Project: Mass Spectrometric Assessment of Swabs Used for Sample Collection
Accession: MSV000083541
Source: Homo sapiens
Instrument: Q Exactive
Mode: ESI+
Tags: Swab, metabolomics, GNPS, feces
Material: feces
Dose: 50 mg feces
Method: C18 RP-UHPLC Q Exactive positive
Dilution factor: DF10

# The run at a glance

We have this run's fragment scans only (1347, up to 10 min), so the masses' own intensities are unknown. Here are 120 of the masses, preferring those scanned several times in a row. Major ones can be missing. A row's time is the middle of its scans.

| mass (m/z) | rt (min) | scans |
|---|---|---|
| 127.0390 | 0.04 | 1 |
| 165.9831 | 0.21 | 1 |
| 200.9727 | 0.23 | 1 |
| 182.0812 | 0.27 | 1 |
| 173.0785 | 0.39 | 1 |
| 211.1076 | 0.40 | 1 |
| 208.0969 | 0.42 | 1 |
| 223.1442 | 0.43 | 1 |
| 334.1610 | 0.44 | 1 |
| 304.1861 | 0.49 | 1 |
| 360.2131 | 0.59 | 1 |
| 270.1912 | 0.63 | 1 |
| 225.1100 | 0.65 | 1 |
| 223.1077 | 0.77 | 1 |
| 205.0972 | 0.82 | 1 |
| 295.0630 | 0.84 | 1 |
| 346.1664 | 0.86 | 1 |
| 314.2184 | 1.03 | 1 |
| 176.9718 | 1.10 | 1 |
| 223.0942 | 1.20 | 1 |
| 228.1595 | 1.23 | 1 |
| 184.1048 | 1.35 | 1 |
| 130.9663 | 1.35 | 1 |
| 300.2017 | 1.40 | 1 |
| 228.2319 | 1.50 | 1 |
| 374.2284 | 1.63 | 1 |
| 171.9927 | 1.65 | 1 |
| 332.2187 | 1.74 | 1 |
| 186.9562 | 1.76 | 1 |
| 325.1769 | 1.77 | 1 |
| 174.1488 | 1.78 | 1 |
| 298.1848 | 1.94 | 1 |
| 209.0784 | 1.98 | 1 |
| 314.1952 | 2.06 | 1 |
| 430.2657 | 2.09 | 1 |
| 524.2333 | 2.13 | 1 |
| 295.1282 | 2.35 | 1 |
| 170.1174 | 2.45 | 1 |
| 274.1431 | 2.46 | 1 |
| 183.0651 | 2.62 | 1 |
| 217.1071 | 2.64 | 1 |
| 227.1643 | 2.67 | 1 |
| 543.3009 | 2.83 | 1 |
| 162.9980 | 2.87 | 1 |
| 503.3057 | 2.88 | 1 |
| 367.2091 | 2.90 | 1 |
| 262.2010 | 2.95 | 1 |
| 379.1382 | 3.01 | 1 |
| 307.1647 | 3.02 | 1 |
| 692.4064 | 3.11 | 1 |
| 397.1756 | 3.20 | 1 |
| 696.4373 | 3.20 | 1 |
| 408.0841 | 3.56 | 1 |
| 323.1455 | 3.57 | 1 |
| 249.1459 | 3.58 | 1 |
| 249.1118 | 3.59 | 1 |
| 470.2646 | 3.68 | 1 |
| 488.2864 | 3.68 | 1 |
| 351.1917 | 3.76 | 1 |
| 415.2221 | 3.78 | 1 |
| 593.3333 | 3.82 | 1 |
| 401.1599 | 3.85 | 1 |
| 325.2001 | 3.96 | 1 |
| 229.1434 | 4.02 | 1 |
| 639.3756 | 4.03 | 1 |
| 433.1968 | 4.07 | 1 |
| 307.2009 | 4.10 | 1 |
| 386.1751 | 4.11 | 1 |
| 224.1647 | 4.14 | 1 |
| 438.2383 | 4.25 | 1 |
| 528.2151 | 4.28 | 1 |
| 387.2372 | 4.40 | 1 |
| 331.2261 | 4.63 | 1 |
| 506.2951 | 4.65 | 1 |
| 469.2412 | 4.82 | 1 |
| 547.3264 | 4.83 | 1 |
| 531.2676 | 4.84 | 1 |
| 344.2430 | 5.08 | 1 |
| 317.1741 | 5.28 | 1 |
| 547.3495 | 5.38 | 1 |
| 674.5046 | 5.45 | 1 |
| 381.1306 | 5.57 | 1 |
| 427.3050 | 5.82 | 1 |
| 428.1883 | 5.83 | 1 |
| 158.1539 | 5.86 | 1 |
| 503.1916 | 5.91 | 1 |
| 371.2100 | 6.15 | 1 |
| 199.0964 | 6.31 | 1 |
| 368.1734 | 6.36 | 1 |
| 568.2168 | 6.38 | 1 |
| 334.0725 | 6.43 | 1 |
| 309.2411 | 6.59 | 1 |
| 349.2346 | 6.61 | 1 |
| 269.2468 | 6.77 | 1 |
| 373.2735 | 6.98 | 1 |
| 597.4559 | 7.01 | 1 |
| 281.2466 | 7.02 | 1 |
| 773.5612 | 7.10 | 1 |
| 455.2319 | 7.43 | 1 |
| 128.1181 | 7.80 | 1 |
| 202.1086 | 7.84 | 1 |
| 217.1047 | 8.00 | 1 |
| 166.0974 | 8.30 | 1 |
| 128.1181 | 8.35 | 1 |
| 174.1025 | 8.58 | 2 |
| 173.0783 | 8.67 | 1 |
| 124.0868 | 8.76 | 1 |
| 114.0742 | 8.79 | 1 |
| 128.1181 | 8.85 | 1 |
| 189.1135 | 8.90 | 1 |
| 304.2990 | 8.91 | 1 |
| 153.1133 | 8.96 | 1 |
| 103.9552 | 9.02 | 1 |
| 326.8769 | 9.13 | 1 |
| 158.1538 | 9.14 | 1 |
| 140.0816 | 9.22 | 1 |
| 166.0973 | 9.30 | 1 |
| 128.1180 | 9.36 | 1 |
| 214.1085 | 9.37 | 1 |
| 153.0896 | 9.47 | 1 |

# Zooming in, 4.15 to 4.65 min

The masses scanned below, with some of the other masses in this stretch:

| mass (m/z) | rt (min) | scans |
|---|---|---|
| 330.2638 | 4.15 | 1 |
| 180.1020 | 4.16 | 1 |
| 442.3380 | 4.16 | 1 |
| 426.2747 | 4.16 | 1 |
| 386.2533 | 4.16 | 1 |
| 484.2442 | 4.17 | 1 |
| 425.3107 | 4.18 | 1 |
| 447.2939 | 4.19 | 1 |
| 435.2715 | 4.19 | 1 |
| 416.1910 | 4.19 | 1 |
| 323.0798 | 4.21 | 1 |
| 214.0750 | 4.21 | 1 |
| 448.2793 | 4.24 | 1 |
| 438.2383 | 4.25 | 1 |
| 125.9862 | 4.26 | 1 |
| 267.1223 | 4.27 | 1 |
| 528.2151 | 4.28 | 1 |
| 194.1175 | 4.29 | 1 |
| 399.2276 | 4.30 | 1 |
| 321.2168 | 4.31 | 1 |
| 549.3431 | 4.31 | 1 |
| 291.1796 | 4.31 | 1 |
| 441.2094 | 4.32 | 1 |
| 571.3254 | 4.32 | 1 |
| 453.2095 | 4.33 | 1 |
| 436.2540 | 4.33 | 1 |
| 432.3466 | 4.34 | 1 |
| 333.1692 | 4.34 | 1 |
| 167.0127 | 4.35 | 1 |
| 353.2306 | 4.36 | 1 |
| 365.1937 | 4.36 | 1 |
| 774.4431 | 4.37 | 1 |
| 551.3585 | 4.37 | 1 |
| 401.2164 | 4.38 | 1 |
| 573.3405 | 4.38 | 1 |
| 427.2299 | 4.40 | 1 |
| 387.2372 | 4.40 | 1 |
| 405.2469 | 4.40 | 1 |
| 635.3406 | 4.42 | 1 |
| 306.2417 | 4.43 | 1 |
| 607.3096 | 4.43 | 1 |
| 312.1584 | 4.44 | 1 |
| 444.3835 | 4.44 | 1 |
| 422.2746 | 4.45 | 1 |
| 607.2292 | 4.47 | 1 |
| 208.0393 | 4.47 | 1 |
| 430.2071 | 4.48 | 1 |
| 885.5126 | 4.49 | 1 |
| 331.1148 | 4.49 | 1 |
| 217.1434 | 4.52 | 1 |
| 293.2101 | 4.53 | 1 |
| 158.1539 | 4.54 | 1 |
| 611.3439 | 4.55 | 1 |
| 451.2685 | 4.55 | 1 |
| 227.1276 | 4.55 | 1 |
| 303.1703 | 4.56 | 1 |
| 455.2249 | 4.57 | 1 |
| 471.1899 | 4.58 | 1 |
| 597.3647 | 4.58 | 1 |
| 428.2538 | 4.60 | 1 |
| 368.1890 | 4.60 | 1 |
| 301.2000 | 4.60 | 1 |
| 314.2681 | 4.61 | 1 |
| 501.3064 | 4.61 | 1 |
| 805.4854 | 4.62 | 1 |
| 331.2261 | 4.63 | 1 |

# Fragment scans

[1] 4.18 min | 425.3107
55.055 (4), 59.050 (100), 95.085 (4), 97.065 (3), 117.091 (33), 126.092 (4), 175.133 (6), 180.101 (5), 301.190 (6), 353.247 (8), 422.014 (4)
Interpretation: PPG (7), CC(O)COC(C)COC(C)COC(C)COC(C)COC(C)COC(C)CO; C21H44O8, [M+H]+. No standard was run.
Fragment ions:
  175.133 C9H19O3+
  117.091 C6H13O2+
  59.050 C3H7O+
Structure candidates for C21H44O8 [M+H]+, most likely first:
  PPG (7), CC(O)COC(C)COC(C)COC(C)COC(C)COC(C)COC(C)CO 94%
  something else 6%

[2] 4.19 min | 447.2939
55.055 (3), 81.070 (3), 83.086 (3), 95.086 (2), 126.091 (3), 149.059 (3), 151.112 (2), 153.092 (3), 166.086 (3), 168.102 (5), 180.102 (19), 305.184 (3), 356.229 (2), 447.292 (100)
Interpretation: Elutes with scan 1, and the two masses fit one molecule, C21H44O8, as [M+H]+ there and [M+Na]+ here. That would make the ion C21H44NaO8+.

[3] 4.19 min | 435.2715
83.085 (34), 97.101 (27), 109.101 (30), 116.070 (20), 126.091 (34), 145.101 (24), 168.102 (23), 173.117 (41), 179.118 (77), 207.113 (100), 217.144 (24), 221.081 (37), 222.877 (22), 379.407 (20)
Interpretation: Low-mass fragments fit 145.101 C11H13+, 126.091 C7H12NO+, 116.070 C5H10NO2+, 109.101 C8H13+, 97.101 C7H13+, 83.085 C6H11+. No confident formula. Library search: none.

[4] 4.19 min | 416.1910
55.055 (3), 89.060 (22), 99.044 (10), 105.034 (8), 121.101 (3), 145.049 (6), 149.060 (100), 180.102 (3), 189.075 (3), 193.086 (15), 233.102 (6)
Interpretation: C19H30NO9+; most likely C19H26O9 as [M+NH4]+. No structure assigned.
Fragment ions:
  233.102 C10H17O6+
  193.086 C11H13O3+
  149.060 C9H9O2+
  145.049 C6H9O4+
  105.034 C7H5O+
  99.044 C5H7O2+
  89.060 C4H9O2+
Structure candidates for C19H26O9 [M+NH4]+, most likely first:
  O=C(CCC(=O)OCCOCCOC(=O)c1ccccc1)OCCOCCO (in silico) 21%
  something else 79%

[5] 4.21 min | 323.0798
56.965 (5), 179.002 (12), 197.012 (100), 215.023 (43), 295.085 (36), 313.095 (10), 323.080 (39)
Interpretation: Likely metal adduct ion.

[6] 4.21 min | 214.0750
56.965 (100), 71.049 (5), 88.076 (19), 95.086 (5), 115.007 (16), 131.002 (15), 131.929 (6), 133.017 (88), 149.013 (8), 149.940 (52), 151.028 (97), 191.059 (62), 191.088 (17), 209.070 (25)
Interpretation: Reads as calcium adduct ion (CaC8H16NO3+).

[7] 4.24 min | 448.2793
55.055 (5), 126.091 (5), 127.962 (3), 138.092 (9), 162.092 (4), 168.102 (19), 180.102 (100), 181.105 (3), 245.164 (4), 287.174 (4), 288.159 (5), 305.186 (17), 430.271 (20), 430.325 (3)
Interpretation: Ion formula probably C24H38N3O5+.
Fragment ions:
  430.271 C24H36N3O4+
  305.186 C17H25N2O3+
  288.159 C17H22NO3+
  245.164 C15H21N2O+
  180.102 C10H14NO2+
  168.102 C9H14NO2+
  138.092 C8H12NO+
  126.091 C7H12NO+
  55.055 C4H7+

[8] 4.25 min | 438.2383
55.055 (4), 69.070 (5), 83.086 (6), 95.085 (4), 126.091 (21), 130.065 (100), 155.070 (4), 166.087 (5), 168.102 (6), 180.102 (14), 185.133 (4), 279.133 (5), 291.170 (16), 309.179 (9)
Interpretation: C25H32N3O4+; most likely C25H31N3O4 as [M+H]+. No structure assigned.
Fragment ions:
  309.179 C16H25N2O4+
  291.170 C16H23N2O3+
  279.133 C14H19N2O4+
  185.133 C14H17+
  180.102 C10H14NO2+
  168.102 C9H14NO2+
  166.087 C9H12NO2+
  155.070 C8H11O3+
  130.065 C9H8N+
  126.091 C7H12NO+
  95.085 C7H11+
  83.086 C6H11+
  69.070 C5H9+

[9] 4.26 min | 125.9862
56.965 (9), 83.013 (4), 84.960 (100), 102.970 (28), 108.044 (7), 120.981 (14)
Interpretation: Reads as calcium adduct ion (CaC3H4NO2+).

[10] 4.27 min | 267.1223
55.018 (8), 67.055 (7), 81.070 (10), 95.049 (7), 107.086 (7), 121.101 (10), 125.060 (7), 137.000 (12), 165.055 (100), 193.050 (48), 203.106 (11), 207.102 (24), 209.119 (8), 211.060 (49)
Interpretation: Ion formula C14H19O5+; adduct and structure open.
Fragment ions:
  211.060 C10H11O5+
  207.102 C12H15O3+
  203.106 C13H15O2+
  193.050 C10H9O4+
  165.055 C9H9O3+
  125.060 C7H9O2+
  121.101 C9H13+
  107.086 C8H11+
  95.049 C6H7O+
  81.070 C6H9+
  67.055 C5H7+
  55.018 C3H3O+

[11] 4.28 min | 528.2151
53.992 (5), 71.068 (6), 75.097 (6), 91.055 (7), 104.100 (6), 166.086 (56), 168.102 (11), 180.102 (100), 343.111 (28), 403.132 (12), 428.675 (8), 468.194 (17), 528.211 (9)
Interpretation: Precursor loses C2H4O2 to 468.194. Low-mass fragments fit 91.055 C7H7+. Tentative formulas, best first: C28H35NO7P+, score 0.33; C35H30NO4+, score 0.23. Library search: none.

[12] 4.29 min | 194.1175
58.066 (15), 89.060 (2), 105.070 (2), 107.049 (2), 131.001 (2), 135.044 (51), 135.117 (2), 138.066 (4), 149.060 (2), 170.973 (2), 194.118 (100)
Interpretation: Tentatively (4-carboxyphenyl)methyl-trimethylazanium, C[N+](C)(C)Cc1ccc(C(=O)O)cc1 or a related isomer (C11H16NO2, [M]+).
Fragment ions:
  194.118 C11H16NO2+ precursor
  135.044 C8H7O2+
  107.049 C7H7O+
  58.066 C3H8N+
Structure candidates for C11H16NO2 [M]+, most likely first:
  (4-carboxyphenyl)methyl-trimethylazanium, C[N+](C)(C)Cc1ccc(C(=O)O)cc1 47%
  (3-carboxyphenyl)methyl-trimethylazanium, C[N+](C)(C)Cc1cccc(C(=O)O)c1 6%
  something else 47%

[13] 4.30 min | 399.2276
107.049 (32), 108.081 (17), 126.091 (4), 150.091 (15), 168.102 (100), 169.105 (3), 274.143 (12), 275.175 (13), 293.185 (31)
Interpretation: C23H31N2O4+; most likely C23H30N2O4 as [M+H]+. No structure assigned.
Fragment ions:
  293.185 C16H25N2O3+
  275.175 C16H23N2O2+
  274.143 C16H20NO3+
  168.102 C9H14NO2+
  150.091 C9H12NO+
  108.081 C7H10N+
  107.049 C7H7O+

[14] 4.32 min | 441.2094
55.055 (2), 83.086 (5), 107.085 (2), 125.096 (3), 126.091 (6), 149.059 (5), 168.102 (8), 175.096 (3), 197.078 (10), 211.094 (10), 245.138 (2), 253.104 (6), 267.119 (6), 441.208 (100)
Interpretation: Ion formula probably C20H34NaO9+.
Fragment ions:
  441.208 C20H34NaO9+ precursor
  267.119 C12H20NaO5+
  253.104 C11H18NaO5+
  245.138 C12H21O5+
  211.094 C9H16NaO4+
  197.078 C8H14NaO4+
  175.096 C8H15O4+
  149.059 C9H9O2+
  125.096 C8H13O+
  107.085 C8H11+
  83.086 C6H11+
  55.055 C4H7+

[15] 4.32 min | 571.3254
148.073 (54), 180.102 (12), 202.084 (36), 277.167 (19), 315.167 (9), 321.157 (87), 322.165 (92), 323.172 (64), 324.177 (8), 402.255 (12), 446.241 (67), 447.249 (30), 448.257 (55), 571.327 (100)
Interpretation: Ion formula probably C32H44N4NaO4+.
Fragment ions:
  571.327 C32H44N4NaO4+ precursor
  447.249 C27H36NaO4+
  446.241 C25H33N3NaO3+
  402.255 C26H32N3O+
  315.167 C16H24N2NaO3+
  202.084 C10H13NNaO2+
  180.102 C10H14NO2+
  148.073 C7H11NNaO+

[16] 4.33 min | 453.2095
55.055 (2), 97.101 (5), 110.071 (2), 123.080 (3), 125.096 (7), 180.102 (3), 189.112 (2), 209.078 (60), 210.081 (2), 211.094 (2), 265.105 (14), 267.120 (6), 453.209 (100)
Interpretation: C21H34NaO9+; most likely C21H34O9 as [M+Na]+. No structure assigned.
Fragment ions:
  453.209 C21H34NaO9+ precursor
  267.120 C12H20NaO5+
  265.105 C12H18NaO5+
  209.078 C9H14NaO4+
  189.112 C9H17O4+
  125.096 C8H13O+
  123.080 C8H11O+
  97.101 C7H13+

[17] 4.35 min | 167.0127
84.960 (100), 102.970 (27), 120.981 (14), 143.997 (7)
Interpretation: Reads as calcium adduct ion (CaC5H7N2O2+).

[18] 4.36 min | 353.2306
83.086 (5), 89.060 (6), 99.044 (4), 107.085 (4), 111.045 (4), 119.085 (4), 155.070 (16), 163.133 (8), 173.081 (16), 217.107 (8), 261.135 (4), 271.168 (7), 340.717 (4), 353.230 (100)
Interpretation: Ion formula probably C20H33O5+. This scan alone may not settle the call.
Fragment ions:
  353.230 C20H33O5+ precursor
  271.168 C18H23O2+
  217.107 C10H17O5+
  173.081 C8H13O4+
  163.133 C8H19O3+
  155.070 C8H11O3+
  119.085 C9H11+
  111.045 C6H7O2+
  107.085 C8H11+
  99.044 C5H7O2+
  83.086 C6H11+

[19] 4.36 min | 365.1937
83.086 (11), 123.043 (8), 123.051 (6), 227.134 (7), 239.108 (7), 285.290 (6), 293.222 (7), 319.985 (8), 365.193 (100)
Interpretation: Ion formula probably C18H30NaO6+. This scan alone may not settle the call.

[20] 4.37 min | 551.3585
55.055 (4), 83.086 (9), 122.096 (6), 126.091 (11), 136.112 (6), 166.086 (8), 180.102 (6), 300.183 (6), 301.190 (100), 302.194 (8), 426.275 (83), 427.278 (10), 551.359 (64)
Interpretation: Ion formula probably C32H47N4O4+.
Fragment ions:
  551.359 C32H47N4O4+ precursor
  426.275 C25H36N3O3+
  301.190 C18H25N2O2+
  180.102 C10H14NO2+
  166.086 C9H12NO2+
  136.112 C9H14N+
  126.091 C7H12NO+
  122.096 C8H12N+
  83.086 C6H11+
  55.055 C4H7+

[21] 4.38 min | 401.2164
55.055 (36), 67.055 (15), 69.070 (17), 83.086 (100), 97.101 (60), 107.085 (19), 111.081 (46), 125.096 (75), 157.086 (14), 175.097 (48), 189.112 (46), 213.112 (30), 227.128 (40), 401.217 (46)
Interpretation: Ion formula probably C20H33O8+.
Fragment ions:
  401.217 C20H33O8+ precursor
  227.128 C12H19O4+
  213.112 C11H17O4+
  189.112 C9H17O4+
  175.097 C8H15O4+
  157.086 C8H13O3+
  125.096 C8H13O+
  111.081 C7H11O+
  107.085 C8H11+
  97.101 C7H13+
  83.086 C6H11+
  69.070 C5H9+
  67.055 C5H7+
  55.055 C4H7+

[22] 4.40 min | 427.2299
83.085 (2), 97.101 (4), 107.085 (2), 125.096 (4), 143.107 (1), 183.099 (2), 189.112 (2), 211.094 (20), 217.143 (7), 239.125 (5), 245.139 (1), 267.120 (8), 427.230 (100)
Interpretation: Ion formula probably C20H36NaO8+.
Fragment ions:
  427.230 C20H36NaO8+ precursor
  267.120 C12H20NaO5+
  245.139 C12H21O5+
  239.125 C11H20NaO4+
  217.143 C11H21O4+
  211.094 C9H16NaO4+
  189.112 C9H17O4+
  183.099 C8H16NaO3+
  125.096 C8H13O+
  107.085 C8H11+
  97.101 C7H13+
  83.085 C6H11+

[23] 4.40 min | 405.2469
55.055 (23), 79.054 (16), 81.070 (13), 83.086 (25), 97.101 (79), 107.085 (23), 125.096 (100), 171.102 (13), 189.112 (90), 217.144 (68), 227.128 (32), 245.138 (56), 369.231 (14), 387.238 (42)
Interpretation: Ion formula probably C20H37O8+.
Fragment ions:
  387.238 C20H35O7+
  245.138 C12H21O5+
  227.128 C12H19O4+
  217.144 C11H21O4+
  189.112 C9H17O4+
  171.102 C9H15O3+
  125.096 C8H13O+
  107.085 C8H11+
  97.101 C7H13+
  83.086 C6H11+
  81.070 C6H9+
  79.054 C6H7+
  55.055 C4H7+

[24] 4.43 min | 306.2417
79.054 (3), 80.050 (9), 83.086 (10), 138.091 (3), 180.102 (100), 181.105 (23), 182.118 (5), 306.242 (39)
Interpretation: Tentative formulas, best first: C19H32NO2+, score 0.75. Assuming C19H32NO2+: peaks explained: 182.118 C10H16NO2+, 180.102 C10H14NO2+, 83.086 C6H11+, 80.050 C5H6N+. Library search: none.

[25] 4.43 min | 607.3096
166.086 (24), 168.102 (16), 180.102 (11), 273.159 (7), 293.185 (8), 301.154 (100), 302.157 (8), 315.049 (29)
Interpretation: Ion formula C33H43N4O7+; adduct and structure open. Likely class: Tetrapyrroles and derivatives. This scan alone may not settle the call.
Fragment ions:
  315.049 C16H11O7+
  301.154 C17H21N2O3+
  293.185 C16H25N2O3+
  273.159 C16H21N2O2+
  180.102 C10H14NO2+
  168.102 C9H14NO2+
  166.086 C9H12NO2+

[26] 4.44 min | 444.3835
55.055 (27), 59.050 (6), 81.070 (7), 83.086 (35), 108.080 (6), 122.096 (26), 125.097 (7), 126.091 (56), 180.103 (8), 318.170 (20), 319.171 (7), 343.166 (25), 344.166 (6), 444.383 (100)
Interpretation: Ion formula probably C29H50NO2+.
Fragment ions:
  444.383 C29H50NO2+ precursor
  180.103 C10H14NO2+
  126.091 C7H12NO+
  125.097 C8H13O+
  122.096 C8H12N+
  108.080 C7H10N+
  83.086 C6H11+
  81.070 C6H9+
  59.050 C3H7O+
  55.055 C4H7+

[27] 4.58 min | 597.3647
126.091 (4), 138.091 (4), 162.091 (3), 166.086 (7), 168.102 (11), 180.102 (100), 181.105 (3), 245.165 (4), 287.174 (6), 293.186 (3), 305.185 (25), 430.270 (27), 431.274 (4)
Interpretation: Tentatively Stercobilinogen, CCC1C(=O)NC(Cc2[nH]c(Cc3[nH]c(CC4NC(=O)C(C)C4CC)c(C)c3CCC(=O)O)c(CCC(=O)O)c2C)C1C (C33H48N4O6, [M+H]+).
Fragment ions:
  430.270 C24H36N3O4+
  305.185 C17H25N2O3+
  287.174 C17H23N2O2+
  245.165 C15H21N2O+
  180.102 C10H14NO2+
  168.102 C9H14NO2+
  166.086 C9H12NO2+
Structure candidates for C33H48N4O6 [M+H]+, most likely first:
  Stercobilinogen, CCC1C(=O)NC(Cc2[nH]c(Cc3[nH]c(CC4NC(=O)C(C)C4CC)c(C)c3CCC(=O)O)c(CCC(=O)O)c2C)C1C 60%
  something else 40%

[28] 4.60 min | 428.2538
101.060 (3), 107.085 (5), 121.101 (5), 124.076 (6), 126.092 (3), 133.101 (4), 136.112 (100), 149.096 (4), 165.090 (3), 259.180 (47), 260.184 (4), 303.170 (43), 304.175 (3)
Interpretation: Low-mass fragments fit 136.112 C9H14N+. Tentative formulas, best first: C24H34N3O4+, score 0.48. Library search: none.

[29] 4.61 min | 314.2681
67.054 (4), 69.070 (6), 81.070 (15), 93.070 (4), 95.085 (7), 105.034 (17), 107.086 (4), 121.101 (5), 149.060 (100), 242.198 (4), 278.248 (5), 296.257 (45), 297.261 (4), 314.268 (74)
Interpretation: Ion formula C18H36NO3+; adduct and structure open.

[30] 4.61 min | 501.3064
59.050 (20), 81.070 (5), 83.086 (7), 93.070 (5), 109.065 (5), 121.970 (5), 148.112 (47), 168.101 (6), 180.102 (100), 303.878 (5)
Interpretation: Low-mass fragments fit 148.112 C10H14N+, 109.065 C7H9O+, 83.086 C6H11+, 59.050 C3H7O+. Tentative formulas, best first: C27H41N4O5+, score 0.20. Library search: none.

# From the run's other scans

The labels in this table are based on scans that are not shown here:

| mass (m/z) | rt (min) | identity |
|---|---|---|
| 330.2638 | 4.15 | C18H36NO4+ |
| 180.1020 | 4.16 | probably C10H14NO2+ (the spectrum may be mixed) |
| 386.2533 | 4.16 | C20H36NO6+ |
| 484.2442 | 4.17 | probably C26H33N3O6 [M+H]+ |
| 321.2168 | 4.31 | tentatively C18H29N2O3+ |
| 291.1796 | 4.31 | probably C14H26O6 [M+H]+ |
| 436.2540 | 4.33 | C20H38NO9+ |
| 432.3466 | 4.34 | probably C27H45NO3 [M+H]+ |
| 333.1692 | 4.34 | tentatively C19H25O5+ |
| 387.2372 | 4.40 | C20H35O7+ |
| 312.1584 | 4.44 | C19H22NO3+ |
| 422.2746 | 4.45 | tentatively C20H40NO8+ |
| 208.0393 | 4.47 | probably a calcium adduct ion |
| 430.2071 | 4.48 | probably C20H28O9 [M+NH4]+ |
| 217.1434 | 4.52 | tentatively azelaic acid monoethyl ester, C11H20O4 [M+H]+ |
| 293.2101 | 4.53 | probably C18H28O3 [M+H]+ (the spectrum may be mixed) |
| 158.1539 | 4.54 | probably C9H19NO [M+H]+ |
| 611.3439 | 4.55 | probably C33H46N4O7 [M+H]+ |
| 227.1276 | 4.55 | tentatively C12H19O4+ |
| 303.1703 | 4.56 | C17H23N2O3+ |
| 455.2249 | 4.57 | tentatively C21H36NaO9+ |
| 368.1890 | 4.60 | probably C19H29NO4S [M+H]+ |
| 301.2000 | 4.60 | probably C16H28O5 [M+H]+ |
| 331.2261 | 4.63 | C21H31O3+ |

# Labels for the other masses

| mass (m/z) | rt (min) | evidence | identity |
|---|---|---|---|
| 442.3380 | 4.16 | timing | probably [M+NH4]+ of the molecule that gives 425.3107 (PPG (7)), usually a lab contaminant |
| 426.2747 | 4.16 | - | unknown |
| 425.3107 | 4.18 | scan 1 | PPG (7), C21H44O8 [M+H]+, usually a lab contaminant |
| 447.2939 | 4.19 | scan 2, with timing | probably [M+Na]+ of the molecule that gives 425.3107 (PPG (7)), usually a lab contaminant |
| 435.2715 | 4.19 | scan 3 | unknown |
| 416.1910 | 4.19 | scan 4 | probably C19H26O9 [M+NH4]+ |
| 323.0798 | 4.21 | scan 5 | probably a metal adduct ion |
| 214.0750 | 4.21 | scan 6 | probably a calcium adduct ion |
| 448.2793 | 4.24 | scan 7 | tentatively C24H38N3O5+ |
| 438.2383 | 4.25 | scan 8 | probably C25H31N3O4 [M+H]+ |
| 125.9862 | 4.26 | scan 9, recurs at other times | probably a calcium adduct ion (perhaps background, or a peak's tail) |
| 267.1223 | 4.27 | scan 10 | C14H19O5+ |
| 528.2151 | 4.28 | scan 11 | unknown |
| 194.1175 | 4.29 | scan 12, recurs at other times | tentatively (4-carboxyphenyl)methyl-trimethylazanium or an isomer, C11H16NO2 [M]+, usually a lab contaminant (perhaps background, or a peak's tail) |
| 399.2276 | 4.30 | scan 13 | probably C23H30N2O4 [M+H]+ |
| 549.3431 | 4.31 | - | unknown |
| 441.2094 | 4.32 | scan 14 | tentatively C20H34NaO9+ |
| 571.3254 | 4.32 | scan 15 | tentatively C32H44N4NaO4+ |
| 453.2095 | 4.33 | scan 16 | probably C21H34O9 [M+Na]+ |
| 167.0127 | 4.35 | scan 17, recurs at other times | probably a calcium adduct ion (perhaps background, or a peak's tail) |
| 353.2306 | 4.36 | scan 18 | tentatively C20H33O5+ |
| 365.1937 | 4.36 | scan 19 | tentatively C18H30NaO6+ |
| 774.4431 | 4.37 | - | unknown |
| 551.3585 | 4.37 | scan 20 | tentatively C32H47N4O4+ |
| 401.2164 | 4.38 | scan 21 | tentatively C20H33O8+ |
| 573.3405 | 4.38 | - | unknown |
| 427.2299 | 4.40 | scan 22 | tentatively C20H36NaO8+ |
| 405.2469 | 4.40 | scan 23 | tentatively C20H37O8+ |
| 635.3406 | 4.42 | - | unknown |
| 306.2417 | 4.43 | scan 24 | unknown |
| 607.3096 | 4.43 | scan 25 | probably C33H43N4O7+ |
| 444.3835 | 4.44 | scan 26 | tentatively C29H50NO2+ |
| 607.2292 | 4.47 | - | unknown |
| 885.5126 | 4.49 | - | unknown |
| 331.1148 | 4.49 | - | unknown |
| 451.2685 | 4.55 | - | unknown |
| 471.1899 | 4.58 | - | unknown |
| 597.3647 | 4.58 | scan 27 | tentatively Stercobilinogen, C33H48N4O6 [M+H]+ |
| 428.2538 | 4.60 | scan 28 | unknown |
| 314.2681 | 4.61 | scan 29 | probably C18H36NO3+ |
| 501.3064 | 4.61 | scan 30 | unknown |
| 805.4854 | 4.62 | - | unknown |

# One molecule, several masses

- At 4.18 min, 3 masses probably come from one molecule, PPG (7) (C21H44O8), usually a lab contaminant: 425.3107 [M+H]+, 447.2939 [M+Na]+ and 442.3380 [M+NH4]+.